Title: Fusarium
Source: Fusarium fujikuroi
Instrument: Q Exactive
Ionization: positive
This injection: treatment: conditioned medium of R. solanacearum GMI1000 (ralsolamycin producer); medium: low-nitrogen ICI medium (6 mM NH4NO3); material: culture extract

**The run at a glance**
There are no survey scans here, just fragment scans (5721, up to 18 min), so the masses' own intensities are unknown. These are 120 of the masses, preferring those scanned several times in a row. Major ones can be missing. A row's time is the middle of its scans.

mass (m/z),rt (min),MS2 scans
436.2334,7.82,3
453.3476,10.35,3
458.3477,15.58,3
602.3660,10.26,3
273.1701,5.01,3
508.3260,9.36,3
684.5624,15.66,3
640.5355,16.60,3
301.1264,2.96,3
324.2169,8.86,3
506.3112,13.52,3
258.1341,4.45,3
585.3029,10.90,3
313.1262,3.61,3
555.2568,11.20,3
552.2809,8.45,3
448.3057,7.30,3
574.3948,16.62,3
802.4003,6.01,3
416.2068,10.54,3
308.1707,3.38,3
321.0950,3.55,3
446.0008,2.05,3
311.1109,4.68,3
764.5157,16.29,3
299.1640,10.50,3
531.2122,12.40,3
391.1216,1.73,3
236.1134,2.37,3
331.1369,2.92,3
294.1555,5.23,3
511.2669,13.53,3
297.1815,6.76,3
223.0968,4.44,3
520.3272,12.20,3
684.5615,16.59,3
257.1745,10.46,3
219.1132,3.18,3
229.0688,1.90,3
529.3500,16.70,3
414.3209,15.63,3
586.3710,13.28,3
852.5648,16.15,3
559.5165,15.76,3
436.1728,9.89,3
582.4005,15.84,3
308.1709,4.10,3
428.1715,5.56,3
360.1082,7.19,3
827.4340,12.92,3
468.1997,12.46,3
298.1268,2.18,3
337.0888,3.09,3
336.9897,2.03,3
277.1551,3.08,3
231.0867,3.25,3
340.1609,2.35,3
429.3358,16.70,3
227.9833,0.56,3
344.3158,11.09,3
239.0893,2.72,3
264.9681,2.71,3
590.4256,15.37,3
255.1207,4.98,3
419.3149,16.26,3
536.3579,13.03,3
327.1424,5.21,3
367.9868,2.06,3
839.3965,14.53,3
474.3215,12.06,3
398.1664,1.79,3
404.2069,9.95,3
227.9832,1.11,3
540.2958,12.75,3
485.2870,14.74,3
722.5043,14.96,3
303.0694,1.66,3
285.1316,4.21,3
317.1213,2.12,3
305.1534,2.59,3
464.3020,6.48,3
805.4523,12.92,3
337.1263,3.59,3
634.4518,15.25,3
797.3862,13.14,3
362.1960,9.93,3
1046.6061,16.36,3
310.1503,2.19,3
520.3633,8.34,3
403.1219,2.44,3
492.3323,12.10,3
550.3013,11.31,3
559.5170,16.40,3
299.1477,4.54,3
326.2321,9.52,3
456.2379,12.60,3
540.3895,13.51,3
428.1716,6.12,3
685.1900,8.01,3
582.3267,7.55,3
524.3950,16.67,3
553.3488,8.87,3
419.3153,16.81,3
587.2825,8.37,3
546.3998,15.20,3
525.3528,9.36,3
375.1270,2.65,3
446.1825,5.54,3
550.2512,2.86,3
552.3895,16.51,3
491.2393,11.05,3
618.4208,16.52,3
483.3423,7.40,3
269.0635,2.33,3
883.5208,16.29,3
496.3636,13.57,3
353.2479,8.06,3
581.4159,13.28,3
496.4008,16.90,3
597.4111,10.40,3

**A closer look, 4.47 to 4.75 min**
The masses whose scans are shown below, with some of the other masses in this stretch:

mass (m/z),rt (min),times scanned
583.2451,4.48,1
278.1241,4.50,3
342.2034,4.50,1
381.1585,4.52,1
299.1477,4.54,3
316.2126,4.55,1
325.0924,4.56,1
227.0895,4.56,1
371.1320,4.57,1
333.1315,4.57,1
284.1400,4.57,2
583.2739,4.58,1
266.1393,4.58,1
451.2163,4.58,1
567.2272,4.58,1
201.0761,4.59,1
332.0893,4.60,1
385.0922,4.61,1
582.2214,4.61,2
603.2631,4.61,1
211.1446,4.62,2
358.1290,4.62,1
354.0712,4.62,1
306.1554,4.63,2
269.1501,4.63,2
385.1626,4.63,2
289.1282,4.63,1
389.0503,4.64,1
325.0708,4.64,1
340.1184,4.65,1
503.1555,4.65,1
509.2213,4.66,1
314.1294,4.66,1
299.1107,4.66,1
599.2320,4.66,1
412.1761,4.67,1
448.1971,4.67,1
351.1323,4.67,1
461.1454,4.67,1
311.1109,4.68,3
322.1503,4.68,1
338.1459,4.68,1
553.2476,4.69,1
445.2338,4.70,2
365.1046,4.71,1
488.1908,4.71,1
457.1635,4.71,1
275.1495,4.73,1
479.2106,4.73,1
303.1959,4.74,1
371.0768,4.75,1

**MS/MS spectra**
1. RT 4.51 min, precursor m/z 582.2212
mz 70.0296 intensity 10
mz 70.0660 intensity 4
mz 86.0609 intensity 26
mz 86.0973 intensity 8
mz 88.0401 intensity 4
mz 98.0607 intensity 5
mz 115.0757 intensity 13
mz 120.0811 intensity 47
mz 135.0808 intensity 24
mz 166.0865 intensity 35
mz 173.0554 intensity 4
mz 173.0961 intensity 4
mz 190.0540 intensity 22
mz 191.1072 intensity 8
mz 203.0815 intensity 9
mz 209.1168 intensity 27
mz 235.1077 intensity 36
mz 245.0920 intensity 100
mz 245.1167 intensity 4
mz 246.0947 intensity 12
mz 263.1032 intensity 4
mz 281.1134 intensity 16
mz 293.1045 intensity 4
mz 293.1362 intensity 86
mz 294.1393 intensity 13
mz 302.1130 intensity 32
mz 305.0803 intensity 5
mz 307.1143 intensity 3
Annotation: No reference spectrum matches. Formula: undetermined. Low-mass fragments fit 135.0808 C9H11O+, 120.0811 C8H10N+, 115.0757 C6H11O2+, 86.0973 C5H12N+, 86.0609 C4H8NO+, 70.0296 C3H4NO+. Commonly read as 120.0811 (phenylalanine immonium), though other structures fit.

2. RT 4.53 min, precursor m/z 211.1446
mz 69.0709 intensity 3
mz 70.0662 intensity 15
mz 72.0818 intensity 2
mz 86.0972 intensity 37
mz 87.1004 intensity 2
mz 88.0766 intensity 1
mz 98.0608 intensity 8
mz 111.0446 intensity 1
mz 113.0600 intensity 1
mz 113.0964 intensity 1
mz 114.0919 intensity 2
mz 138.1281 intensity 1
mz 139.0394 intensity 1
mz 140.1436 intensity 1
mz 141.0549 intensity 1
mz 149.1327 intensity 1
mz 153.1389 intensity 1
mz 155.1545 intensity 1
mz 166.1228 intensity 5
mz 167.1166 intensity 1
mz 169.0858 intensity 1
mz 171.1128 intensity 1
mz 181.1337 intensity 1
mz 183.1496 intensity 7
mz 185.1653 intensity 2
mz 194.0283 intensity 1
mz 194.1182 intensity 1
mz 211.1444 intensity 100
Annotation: Likely formula C11H18N2O2 ([M+H]+, ion C11H19N2O2+). Estimated probability 0.92. Class: Carboxylic acids and derivatives.
Peak formulas, by exact mass:
211.1444 = C11H19N2O2+ (precursor)
183.1496 = C10H19N2O+ loss of CO
166.1228 = C10H16NO+ loss of CH3NO
114.0919 = C6H12NO+ loss of C5H7NO
98.0608 = C5H8NO+
86.0972 = C5H12N+
72.0818 = C4H10N+
70.0662 = C4H8N+
69.0709 = C5H9+
Candidates for C11H18N2O2 [M+H]+, with the chance of each:
0.18 Cyclo(proline-leucine), CC(C)CC1NC(=O)C2CCCN2C1=O
0.82 not listed

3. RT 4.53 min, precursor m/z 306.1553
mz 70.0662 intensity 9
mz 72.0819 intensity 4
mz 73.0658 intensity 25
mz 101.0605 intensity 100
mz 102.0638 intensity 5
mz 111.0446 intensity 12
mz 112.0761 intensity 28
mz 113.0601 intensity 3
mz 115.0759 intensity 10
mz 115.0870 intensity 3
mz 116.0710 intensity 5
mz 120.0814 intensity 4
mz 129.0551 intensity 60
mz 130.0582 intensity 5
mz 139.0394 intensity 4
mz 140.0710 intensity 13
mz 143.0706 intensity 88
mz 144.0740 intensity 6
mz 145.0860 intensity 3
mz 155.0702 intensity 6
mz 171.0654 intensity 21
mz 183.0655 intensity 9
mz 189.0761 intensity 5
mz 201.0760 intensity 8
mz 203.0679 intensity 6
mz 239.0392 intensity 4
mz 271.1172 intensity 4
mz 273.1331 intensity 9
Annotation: Ion formula probably C13H24NO7+. Estimated probability 0.59.
Peak formulas, by exact mass:
271.1172 = C13H19O6+ loss of H2O + NH3
201.0760 = C9H13O5+
189.0761 = C8H13O5+
171.0654 = C8H11O4+
155.0702 = C8H11O3+
143.0706 = C7H11O3+
129.0551 = C6H9O3+
115.0759 = C6H11O2+
111.0446 = C6H7O2+
101.0605 = C5H9O2+
73.0658 = C4H9O+

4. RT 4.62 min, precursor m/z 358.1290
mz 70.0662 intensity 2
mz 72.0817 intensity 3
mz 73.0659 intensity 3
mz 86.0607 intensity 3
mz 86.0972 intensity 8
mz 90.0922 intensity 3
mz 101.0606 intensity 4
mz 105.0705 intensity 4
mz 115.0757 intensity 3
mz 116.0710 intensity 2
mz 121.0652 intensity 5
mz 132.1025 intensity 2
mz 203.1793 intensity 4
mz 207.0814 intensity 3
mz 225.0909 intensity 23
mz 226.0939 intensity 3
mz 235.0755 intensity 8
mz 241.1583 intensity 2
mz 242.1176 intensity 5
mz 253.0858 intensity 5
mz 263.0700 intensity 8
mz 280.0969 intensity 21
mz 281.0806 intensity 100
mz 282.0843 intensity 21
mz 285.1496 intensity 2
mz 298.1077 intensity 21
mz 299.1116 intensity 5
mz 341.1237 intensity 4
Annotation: Ion formula probably C19H20NO6+. Estimated probability 0.71.
Peak formulas, by exact mass:
298.1077 = C17H16NO4+ loss of C2H4O2
281.0806 = C17H13O4+ loss of C2H7NO2
280.0969 = C17H14NO3+ loss of C2H6O3
263.0700 = C17H11O3+
253.0858 = C16H13O3+
242.1176 = C15H16NO2+
235.0755 = C16H11O2+
225.0909 = C15H13O2+
121.0652 = C8H9O+
86.0972 = C5H12N+

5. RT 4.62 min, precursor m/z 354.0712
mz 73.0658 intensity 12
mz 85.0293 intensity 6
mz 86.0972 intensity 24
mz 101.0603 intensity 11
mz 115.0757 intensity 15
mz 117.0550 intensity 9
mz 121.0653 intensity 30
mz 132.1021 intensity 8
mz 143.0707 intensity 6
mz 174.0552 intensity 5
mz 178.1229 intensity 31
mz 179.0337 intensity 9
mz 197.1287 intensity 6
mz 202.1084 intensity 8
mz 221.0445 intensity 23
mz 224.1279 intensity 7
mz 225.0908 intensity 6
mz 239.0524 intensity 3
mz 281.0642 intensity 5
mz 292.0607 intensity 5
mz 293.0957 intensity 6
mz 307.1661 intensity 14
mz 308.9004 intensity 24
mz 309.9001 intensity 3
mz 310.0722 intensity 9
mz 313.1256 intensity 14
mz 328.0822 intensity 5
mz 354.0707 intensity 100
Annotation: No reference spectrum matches. Formula: undetermined. Low-mass fragments fit 143.0707 C7H11O3+, 121.0653 C8H9O+, 117.0550 C5H9O3+, 115.0757 C6H11O2+, 101.0603 C5H9O2+, 86.0972 C5H12N+, 85.0293 C4H5O2+, 73.0658 C4H9O+. Commonly read as 86.0972 (leucine or isoleucine immonium), though other structures fit.

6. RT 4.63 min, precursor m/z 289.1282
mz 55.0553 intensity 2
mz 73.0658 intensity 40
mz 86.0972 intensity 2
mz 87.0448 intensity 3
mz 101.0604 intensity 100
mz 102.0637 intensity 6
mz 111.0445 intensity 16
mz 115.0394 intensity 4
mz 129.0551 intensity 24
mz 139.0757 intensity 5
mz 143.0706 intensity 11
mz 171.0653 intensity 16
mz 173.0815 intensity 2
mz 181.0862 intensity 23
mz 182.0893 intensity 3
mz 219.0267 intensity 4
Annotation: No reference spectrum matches. Candidate ion formulas, none certain: C13H21O7+ 0.86. If right, neutral C13H20O7, [M+H]+. If C13H21O7+: assigned product ions: 181.0862 C10H13O3+, 171.0653 C8H11O4+, 143.0706 C7H11O3+, 139.0757 C8H11O2+, 129.0551 C6H9O3+, 111.0445 C6H7O2+, 101.0604 C5H9O2+, 73.0658 C4H9O+. Neutral losses: C6H10O4 to 143.0706.

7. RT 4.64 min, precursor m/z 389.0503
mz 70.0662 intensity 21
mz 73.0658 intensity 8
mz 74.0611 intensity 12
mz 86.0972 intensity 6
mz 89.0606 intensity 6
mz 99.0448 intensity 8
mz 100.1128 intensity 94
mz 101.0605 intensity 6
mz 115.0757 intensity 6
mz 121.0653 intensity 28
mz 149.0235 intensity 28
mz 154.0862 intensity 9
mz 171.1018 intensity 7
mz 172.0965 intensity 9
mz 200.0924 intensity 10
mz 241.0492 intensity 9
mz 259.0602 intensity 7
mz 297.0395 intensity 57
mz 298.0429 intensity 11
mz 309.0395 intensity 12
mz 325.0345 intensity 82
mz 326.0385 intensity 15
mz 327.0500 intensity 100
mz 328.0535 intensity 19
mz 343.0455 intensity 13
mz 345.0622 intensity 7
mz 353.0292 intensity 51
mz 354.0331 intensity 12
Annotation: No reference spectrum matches. Candidate ion formulas, none certain: C10H17N2O12S+ 0.09. Neutral losses: 2 H2O to 353.0292, CH2O2 to 343.0455, CH2O2 + H2O to 325.0345. Low-mass fragments fit 121.0653 C8H9O+, 115.0757 C6H11O2+, 101.0605 C5H9O2+, 100.1128 C6H14N+, 99.0448 C5H7O2+, 89.0606 C4H9O2+, 86.0972 C5H12N+, 73.0658 C4H9O+.

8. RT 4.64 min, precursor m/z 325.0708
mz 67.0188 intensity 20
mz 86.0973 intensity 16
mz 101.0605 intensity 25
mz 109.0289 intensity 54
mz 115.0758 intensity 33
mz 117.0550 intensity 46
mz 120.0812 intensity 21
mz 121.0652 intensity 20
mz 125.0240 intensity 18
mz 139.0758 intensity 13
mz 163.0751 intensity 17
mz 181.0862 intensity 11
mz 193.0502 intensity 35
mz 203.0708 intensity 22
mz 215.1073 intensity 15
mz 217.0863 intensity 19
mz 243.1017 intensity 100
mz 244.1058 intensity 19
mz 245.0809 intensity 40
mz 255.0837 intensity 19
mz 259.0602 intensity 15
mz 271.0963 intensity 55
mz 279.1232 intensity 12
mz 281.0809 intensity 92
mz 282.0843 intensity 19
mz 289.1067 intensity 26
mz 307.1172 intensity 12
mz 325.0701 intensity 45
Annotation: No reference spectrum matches. Formula: undetermined. Neutral losses: CO2 to 281.0809. Low-mass fragments fit 125.0240 C6H5O3+, 121.0652 C8H9O+, 120.0812 C8H10N+, 117.0550 C5H9O3+, 115.0758 C6H11O2+, 109.0289 C6H5O2+, 101.0605 C5H9O2+, 86.0973 C5H12N+, 67.0188 C4H3O+. Commonly read as 120.0812 (phenylalanine immonium), 86.0973 (leucine or isoleucine immonium), though other structures fit.

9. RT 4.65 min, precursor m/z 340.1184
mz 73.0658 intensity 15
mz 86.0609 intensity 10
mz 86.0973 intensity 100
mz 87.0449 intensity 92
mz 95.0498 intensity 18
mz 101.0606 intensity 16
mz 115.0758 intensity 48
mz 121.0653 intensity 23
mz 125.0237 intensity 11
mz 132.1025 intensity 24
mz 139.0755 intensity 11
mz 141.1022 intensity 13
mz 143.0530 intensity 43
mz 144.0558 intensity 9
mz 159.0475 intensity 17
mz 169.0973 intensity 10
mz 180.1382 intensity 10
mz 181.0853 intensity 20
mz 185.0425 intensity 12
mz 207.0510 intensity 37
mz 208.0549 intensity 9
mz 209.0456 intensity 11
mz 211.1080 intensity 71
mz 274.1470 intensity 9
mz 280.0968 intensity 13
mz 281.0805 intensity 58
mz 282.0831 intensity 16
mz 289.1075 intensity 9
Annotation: Ion formula probably C19H18NO5+. Another ion of the same compound would help confirm this.

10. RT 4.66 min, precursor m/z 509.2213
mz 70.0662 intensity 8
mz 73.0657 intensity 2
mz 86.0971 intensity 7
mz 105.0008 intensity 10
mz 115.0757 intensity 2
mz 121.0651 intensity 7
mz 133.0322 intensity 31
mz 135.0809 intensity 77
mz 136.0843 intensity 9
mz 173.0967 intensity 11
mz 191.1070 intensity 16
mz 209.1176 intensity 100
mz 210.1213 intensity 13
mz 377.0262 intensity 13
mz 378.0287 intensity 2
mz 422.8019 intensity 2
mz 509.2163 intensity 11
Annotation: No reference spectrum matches. Formula: undetermined. Low-mass fragments fit 135.0809 C9H11O+, 121.0651 C8H9O+, 86.0971 C5H12N+.

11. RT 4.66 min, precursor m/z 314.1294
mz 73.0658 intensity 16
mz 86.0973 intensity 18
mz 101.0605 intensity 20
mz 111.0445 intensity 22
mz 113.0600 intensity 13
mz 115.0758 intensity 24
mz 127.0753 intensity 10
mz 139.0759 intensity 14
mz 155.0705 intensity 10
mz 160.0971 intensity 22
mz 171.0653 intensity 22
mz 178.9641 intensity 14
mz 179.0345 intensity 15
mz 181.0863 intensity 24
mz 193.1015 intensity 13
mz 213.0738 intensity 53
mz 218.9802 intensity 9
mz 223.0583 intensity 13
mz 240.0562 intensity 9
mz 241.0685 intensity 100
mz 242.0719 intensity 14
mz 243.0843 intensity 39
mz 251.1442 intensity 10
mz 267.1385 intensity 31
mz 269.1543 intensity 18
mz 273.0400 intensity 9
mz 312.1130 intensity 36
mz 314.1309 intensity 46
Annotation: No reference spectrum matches. Formula: undetermined. Low-mass fragments fit 113.0600 C6H9O2+, 111.0445 C6H7O2+, 101.0605 C5H9O2+, 86.0973 C5H12N+. Commonly read as 86.0973 (leucine or isoleucine immonium), though other structures fit.

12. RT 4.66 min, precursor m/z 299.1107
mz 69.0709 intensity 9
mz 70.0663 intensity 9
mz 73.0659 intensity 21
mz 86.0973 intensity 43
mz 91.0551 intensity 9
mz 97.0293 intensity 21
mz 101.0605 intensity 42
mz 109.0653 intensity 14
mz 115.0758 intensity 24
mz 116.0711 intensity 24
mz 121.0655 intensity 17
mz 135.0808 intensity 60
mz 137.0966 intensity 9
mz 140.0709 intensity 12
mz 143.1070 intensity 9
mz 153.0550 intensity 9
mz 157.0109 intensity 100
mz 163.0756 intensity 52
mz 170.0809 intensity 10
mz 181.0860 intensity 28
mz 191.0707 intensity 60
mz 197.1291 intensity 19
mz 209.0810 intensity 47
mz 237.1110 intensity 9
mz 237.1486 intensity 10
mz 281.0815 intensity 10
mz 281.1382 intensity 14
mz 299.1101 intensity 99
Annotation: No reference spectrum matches. Formula: undetermined. Low-mass fragments fit 143.1070 C8H15O2+, 140.0709 C7H10NO2+, 137.0966 C9H13O+, 135.0808 C9H11O+, 121.0655 C8H9O+, 116.0711 C5H10NO2+, 115.0758 C6H11O2+, 109.0653 C7H9O+, 101.0605 C5H9O2+, 97.0293 C5H5O2+, 91.0551 C7H7+, 86.0973 C5H12N+. Commonly read as 86.0973 (leucine or isoleucine immonium), though other structures fit.

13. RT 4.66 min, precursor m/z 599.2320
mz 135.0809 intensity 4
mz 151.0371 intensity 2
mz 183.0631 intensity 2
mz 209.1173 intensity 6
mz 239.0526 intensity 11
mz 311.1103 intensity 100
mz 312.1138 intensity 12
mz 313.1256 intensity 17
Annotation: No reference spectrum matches. Candidate ion formulas, none certain: C26H40NaO14+ 0.09.

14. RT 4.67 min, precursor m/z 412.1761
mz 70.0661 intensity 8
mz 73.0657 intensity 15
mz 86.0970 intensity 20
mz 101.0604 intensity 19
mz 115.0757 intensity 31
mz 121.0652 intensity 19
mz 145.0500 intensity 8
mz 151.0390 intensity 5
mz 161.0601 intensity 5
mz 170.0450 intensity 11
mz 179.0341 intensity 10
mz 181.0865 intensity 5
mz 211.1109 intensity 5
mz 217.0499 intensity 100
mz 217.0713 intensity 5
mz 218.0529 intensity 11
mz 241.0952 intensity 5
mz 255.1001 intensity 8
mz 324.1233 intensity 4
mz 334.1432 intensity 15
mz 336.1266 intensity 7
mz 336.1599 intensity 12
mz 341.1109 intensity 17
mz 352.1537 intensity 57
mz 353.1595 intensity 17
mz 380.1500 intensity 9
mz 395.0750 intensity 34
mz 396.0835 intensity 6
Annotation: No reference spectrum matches. Formula: undetermined. Low-mass fragments fit 121.0652 C8H9O+, 115.0757 C6H11O2+, 101.0604 C5H9O2+, 86.0970 C5H12N+, 73.0657 C4H9O+. Commonly read as 86.0970 (leucine or isoleucine immonium), though other structures fit.

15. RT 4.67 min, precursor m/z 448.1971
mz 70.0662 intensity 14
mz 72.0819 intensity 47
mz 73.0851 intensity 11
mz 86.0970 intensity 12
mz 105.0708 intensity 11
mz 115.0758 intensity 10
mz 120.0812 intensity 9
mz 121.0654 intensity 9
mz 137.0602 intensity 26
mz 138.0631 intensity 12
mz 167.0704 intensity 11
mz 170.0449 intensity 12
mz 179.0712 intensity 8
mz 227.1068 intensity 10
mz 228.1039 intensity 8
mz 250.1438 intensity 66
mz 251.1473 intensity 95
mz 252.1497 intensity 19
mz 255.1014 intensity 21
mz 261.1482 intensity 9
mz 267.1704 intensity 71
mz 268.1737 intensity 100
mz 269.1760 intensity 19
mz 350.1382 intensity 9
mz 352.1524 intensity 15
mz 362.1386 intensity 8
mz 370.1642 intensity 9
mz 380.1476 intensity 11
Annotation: The ion is C23H30NO8+. This scan alone may not settle the call.

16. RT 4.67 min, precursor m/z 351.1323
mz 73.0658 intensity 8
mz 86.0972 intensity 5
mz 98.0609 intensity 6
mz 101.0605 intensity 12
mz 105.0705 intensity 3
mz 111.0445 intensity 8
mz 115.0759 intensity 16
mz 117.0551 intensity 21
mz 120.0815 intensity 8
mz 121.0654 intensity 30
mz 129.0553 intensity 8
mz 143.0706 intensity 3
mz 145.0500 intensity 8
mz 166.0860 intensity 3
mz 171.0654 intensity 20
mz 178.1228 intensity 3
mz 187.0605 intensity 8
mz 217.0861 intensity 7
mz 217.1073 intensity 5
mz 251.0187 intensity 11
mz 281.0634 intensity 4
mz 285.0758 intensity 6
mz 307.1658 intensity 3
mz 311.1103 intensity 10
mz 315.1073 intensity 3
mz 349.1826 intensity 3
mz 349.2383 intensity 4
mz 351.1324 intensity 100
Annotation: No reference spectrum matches. Formula: undetermined. Low-mass fragments fit 143.0706 C7H11O3+, 129.0553 C6H9O3+, 121.0654 C8H9O+, 120.0815 C8H10N+, 117.0551 C5H9O3+, 115.0759 C6H11O2+, 111.0445 C6H7O2+, 105.0705 C8H9+, 101.0605 C5H9O2+, 98.0609 C5H8NO+, 86.0972 C5H12N+, 73.0658 C4H9O+. Commonly read as 120.0815 (phenylalanine immonium), 86.0972 (leucine or isoleucine immonium), though other structures fit.

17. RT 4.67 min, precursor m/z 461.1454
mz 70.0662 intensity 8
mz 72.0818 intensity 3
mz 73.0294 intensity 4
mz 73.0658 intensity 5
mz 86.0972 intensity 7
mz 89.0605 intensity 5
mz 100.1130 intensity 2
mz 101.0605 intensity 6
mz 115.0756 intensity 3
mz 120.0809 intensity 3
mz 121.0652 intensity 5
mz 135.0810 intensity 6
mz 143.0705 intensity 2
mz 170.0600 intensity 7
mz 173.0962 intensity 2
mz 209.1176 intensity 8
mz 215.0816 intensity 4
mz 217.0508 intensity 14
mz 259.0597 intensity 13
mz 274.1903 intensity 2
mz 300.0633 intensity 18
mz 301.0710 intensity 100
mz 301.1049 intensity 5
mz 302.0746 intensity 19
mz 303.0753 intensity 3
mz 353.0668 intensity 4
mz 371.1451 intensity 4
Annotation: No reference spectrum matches. Candidate ion formulas, none certain: C24H21N4O6+ 0.13. Low-mass fragments fit 135.0810 C9H11O+, 101.0605 C5H9O2+, 89.0605 C4H9O2+, 86.0972 C5H12N+, 73.0658 C4H9O+.

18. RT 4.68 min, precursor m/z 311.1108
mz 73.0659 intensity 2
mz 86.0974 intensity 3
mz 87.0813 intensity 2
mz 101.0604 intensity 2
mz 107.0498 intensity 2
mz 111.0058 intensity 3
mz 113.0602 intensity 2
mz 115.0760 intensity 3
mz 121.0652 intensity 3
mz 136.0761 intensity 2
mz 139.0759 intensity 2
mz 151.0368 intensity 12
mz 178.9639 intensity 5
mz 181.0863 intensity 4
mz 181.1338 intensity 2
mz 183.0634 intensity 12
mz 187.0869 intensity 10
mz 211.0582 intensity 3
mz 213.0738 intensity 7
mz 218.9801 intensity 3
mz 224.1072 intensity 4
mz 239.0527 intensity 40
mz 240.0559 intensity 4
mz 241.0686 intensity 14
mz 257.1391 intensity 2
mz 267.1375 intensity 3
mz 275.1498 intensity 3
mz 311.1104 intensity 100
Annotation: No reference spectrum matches. Formula: undetermined. Low-mass fragments fit 136.0761 C8H10NO+, 121.0652 C8H9O+, 115.0760 C6H11O2+, 101.0604 C5H9O2+, 87.0813 C5H11O+, 86.0974 C5H12N+.

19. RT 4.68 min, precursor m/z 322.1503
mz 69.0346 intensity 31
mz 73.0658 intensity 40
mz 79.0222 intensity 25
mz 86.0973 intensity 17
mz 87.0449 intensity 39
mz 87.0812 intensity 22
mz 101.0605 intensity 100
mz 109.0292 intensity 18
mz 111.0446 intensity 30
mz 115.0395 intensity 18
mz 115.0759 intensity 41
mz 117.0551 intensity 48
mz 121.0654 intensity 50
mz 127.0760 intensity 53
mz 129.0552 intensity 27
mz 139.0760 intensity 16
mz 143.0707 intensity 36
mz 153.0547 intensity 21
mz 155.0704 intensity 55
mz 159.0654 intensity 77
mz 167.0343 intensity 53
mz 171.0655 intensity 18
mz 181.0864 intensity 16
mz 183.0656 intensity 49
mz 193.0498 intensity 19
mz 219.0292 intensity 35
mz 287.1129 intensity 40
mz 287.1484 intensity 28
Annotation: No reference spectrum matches. Candidate ion formulas, none certain: C13H24NO8+ 0.31. Low-mass fragments fit 143.0707 C7H11O3+, 129.0552 C6H9O3+, 127.0760 C7H11O2+, 121.0654 C8H9O+, 117.0551 C5H9O3+, 115.0759 C6H11O2+, 115.0395 C5H7O3+, 111.0446 C6H7O2+, 109.0292 C6H5O2+, 101.0605 C5H9O2+, 87.0812 C5H11O+, 87.0449 C4H7O2+, 86.0973 C5H12N+. Commonly read as 86.0973 (leucine or isoleucine immonium), though other structures fit.

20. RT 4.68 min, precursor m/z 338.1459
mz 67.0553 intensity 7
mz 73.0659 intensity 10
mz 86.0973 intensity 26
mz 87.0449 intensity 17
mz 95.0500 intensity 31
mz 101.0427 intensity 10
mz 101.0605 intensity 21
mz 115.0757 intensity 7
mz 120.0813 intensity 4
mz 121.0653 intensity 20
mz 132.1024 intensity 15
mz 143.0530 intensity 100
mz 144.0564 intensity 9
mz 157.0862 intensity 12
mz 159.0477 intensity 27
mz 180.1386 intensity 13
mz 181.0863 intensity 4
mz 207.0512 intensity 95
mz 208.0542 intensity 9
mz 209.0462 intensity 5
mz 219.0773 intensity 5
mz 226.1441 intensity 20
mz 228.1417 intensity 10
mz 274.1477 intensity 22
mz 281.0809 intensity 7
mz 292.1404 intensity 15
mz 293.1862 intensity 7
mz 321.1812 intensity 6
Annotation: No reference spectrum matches. Candidate ion formulas, none certain: C14H28NO4S2+ 0.64. If right, neutral C14H27NO4S2, [M+H]+. If C14H28NO4S2+: assigned product ions: 292.1404 C13H26NO2S2+, 274.1477 C13H24NO3S+, 228.1417 C12H22NOS+, 226.1441 C12H20NO3+, 209.0462 C11H13S2+, 207.0512 C8H15O2S2+, 181.0863 C10H13O3+, 180.1386 C11H18NO+, 159.0477 C7H11O2S+, 157.0862 C8H13O3+, 143.0530 C7H11OS+, 132.1024 C6H14NO2+, 121.0653 C8H9O+, 115.0757 C6H11O2+, 101.0605 C5H9O2+, 101.0427 C5H9S+, 95.0500 C6H7O+, 87.0449 C4H7O2+, 86.0973 C5H12N+, 73.0659 C4H9O+, 67.0553 C5H7+. Neutral losses: CH2O2 to 292.1404.

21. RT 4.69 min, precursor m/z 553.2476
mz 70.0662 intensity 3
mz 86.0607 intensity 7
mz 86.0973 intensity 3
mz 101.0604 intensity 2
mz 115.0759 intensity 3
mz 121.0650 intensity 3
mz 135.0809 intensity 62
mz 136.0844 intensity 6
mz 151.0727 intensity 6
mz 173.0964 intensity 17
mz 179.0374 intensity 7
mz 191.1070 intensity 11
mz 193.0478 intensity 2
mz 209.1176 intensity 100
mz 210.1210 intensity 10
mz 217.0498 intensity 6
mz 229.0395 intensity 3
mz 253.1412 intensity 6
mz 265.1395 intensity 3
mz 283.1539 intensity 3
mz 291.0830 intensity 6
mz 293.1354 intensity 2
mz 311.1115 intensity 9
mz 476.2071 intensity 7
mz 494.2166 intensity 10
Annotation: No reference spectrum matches. Formula: undetermined. Low-mass fragments fit 135.0809 C9H11O+, 86.0607 C4H8NO+.

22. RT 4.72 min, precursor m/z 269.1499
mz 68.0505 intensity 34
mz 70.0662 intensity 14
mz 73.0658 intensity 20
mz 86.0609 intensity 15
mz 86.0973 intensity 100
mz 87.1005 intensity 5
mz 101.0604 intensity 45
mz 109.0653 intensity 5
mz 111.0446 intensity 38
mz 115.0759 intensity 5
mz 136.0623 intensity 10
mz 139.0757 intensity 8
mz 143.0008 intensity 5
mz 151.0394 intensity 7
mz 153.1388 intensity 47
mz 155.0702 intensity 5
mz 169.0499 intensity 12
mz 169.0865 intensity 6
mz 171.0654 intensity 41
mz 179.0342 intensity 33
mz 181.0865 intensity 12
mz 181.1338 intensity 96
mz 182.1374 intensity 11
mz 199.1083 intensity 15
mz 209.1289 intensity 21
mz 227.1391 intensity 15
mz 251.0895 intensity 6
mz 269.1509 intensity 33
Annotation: Likely formula C13H20N2O4 ([M+H]+, ion C13H21N2O4+). Estimated probability 0.76.
Peak formulas, by exact mass:
269.1509 = C13H21N2O4+ (precursor)
227.1391 = C11H19N2O3+ loss of C2H2O
209.1289 = C11H17N2O2+ loss of C2H4O2
199.1083 = C9H15N2O3+ loss of C4H6O
181.1338 = C10H17N2O+ loss of C3H4O3
181.0865 = C10H13O3+ loss of C3H8N2O
171.0654 = C8H11O4+ loss of C5H10N2
169.0865 = C9H13O3+
169.0499 = C8H9O4+
155.0702 = C8H11O3+
153.1388 = C9H17N2+
151.0394 = C8H7O3+
139.0757 = C8H11O2+
115.0759 = C6H11O2+
111.0446 = C6H7O2+
109.0653 = C7H9O+
101.0604 = C5H9O2+
86.0973 = C5H12N+
86.0609 = C4H8NO+
73.0658 = C4H9O+
70.0662 = C4H8N+
68.0505 = C4H6N+

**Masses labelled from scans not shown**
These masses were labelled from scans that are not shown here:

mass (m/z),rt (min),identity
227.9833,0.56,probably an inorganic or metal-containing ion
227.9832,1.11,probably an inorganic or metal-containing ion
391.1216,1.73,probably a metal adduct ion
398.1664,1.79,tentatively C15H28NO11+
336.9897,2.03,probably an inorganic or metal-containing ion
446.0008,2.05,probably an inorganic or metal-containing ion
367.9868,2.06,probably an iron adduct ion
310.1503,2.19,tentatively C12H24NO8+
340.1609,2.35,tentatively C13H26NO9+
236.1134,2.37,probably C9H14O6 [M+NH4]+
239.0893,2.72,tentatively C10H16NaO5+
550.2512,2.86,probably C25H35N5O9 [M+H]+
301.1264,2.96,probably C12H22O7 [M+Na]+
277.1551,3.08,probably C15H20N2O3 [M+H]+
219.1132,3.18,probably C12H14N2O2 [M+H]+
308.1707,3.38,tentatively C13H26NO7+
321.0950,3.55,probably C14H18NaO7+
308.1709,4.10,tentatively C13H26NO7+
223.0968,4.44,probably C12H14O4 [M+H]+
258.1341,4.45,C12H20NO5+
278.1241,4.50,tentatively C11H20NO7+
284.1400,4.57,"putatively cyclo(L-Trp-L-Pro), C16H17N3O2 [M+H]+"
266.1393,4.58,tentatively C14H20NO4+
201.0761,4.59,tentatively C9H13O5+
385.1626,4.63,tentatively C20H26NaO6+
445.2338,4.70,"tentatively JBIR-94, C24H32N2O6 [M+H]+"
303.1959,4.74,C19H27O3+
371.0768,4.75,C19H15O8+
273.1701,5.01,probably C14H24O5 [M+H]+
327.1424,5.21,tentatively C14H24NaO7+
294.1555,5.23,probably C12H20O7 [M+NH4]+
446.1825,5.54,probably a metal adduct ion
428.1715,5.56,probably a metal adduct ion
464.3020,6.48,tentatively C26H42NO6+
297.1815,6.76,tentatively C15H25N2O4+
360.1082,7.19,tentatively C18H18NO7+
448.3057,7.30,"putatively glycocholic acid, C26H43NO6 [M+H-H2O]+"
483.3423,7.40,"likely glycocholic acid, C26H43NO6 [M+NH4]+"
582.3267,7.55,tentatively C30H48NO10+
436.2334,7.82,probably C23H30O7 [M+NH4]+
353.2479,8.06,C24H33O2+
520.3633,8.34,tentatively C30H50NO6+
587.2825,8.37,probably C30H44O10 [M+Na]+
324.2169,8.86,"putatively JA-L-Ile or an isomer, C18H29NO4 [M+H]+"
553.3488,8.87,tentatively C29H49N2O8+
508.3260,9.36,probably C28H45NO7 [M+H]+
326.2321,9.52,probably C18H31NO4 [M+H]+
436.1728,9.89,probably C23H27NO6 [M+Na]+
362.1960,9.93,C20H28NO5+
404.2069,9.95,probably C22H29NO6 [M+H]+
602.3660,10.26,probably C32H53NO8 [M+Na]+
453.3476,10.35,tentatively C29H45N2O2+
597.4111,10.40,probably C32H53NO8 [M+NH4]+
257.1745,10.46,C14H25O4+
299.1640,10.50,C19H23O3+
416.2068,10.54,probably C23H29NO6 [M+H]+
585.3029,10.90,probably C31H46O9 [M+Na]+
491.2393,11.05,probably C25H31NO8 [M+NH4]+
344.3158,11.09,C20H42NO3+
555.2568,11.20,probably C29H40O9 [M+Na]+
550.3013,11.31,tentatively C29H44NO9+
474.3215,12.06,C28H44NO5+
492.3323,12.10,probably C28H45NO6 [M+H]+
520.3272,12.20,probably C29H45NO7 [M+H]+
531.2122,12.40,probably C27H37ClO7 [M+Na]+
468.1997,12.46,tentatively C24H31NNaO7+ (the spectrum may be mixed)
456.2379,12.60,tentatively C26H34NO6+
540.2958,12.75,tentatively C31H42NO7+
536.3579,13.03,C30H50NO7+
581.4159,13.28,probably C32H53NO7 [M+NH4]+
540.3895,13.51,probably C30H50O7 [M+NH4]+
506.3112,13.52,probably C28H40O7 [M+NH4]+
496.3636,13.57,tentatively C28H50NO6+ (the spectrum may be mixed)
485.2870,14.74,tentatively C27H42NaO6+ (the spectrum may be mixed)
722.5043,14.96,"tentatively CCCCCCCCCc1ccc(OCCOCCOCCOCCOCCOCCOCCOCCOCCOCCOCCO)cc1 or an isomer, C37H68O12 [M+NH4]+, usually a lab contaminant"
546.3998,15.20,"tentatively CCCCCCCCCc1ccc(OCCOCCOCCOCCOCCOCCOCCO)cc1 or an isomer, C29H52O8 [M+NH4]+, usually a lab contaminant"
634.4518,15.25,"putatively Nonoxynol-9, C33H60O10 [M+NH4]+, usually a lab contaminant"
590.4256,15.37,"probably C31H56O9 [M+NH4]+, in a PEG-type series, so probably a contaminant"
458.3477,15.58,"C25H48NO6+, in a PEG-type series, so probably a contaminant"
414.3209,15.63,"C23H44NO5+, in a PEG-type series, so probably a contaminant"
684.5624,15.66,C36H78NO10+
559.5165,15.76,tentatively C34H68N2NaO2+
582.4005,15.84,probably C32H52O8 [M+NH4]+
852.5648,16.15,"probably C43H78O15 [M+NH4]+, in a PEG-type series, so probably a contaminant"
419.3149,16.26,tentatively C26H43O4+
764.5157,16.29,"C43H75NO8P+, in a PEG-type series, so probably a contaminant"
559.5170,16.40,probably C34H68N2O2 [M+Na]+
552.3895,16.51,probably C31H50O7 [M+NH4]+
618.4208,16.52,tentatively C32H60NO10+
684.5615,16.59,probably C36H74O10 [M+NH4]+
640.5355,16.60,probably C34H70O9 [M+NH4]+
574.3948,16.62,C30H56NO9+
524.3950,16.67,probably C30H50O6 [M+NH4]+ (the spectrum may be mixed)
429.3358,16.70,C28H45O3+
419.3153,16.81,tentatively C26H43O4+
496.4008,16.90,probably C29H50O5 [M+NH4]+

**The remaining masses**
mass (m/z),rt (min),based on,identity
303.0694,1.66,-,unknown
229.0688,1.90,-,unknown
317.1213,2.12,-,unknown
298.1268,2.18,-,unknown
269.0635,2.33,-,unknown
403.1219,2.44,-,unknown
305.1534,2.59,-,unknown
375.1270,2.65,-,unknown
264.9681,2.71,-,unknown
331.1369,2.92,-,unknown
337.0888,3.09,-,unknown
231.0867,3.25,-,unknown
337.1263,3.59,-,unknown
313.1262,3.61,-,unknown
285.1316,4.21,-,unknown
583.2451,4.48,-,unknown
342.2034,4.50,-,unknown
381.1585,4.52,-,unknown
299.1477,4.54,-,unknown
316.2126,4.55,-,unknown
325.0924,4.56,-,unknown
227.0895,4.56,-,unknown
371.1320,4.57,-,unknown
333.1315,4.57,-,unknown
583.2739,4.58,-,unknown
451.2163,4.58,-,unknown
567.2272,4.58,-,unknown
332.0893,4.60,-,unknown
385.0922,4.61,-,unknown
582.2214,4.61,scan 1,unknown
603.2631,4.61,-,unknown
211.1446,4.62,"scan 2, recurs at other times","probably C11H18N2O2 [M+H]+ (perhaps background, or a peak's tail)"
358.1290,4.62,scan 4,tentatively C19H20NO6+
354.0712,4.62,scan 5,unknown
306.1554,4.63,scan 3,tentatively C13H24NO7+
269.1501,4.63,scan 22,probably C13H20N2O4 [M+H]+
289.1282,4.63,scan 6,unknown
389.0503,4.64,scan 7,unknown
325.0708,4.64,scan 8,unknown
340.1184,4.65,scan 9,tentatively C19H18NO5+
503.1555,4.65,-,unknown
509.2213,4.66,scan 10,unknown
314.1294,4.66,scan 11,unknown
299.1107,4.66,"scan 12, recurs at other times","unknown (perhaps background, or a peak's tail)"
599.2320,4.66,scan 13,unknown
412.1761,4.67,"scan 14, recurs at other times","unknown (perhaps background, or a peak's tail)"
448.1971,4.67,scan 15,probably C23H30NO8+
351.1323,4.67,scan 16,unknown
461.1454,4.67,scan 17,unknown
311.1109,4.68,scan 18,unknown
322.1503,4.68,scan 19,unknown
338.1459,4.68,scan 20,unknown
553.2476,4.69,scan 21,unknown
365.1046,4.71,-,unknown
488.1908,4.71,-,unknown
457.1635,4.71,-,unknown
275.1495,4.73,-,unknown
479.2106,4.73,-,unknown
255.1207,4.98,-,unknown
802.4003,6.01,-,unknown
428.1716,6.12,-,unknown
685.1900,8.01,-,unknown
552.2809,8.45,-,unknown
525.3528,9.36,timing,probably [M+NH4]+ of the molecule that gives 508.3260 (C28H45NO7)
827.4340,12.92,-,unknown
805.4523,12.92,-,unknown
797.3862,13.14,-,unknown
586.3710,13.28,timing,probably [M+Na]+ of the molecule that gives 581.4159 (C32H53NO7)
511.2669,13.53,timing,probably [M+Na]+ of the molecule that gives 506.3112 (C28H40O7)
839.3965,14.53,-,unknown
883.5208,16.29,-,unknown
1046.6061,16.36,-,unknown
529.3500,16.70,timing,probably [M+Na]+ of the molecule that gives 524.3950 (C30H50O6)

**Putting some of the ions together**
- At 9.36 min, 2 masses probably come from one molecule, C28H45NO7: 508.3260 [M+H]+ and 525.3528 [M+NH4]+.
- At 13.28 min, 2 masses probably come from one molecule, C32H53NO7: 581.4159 [M+NH4]+ and 586.3710 [M+Na]+.
- At 13.52 min, 2 masses probably come from one molecule, C28H40O7: 506.3112 [M+NH4]+ and 511.2669 [M+Na]+.
- At 16.67 min, 2 masses probably come from one molecule, C30H50O6: 524.3950 [M+NH4]+ and 529.3500 [M+Na]+.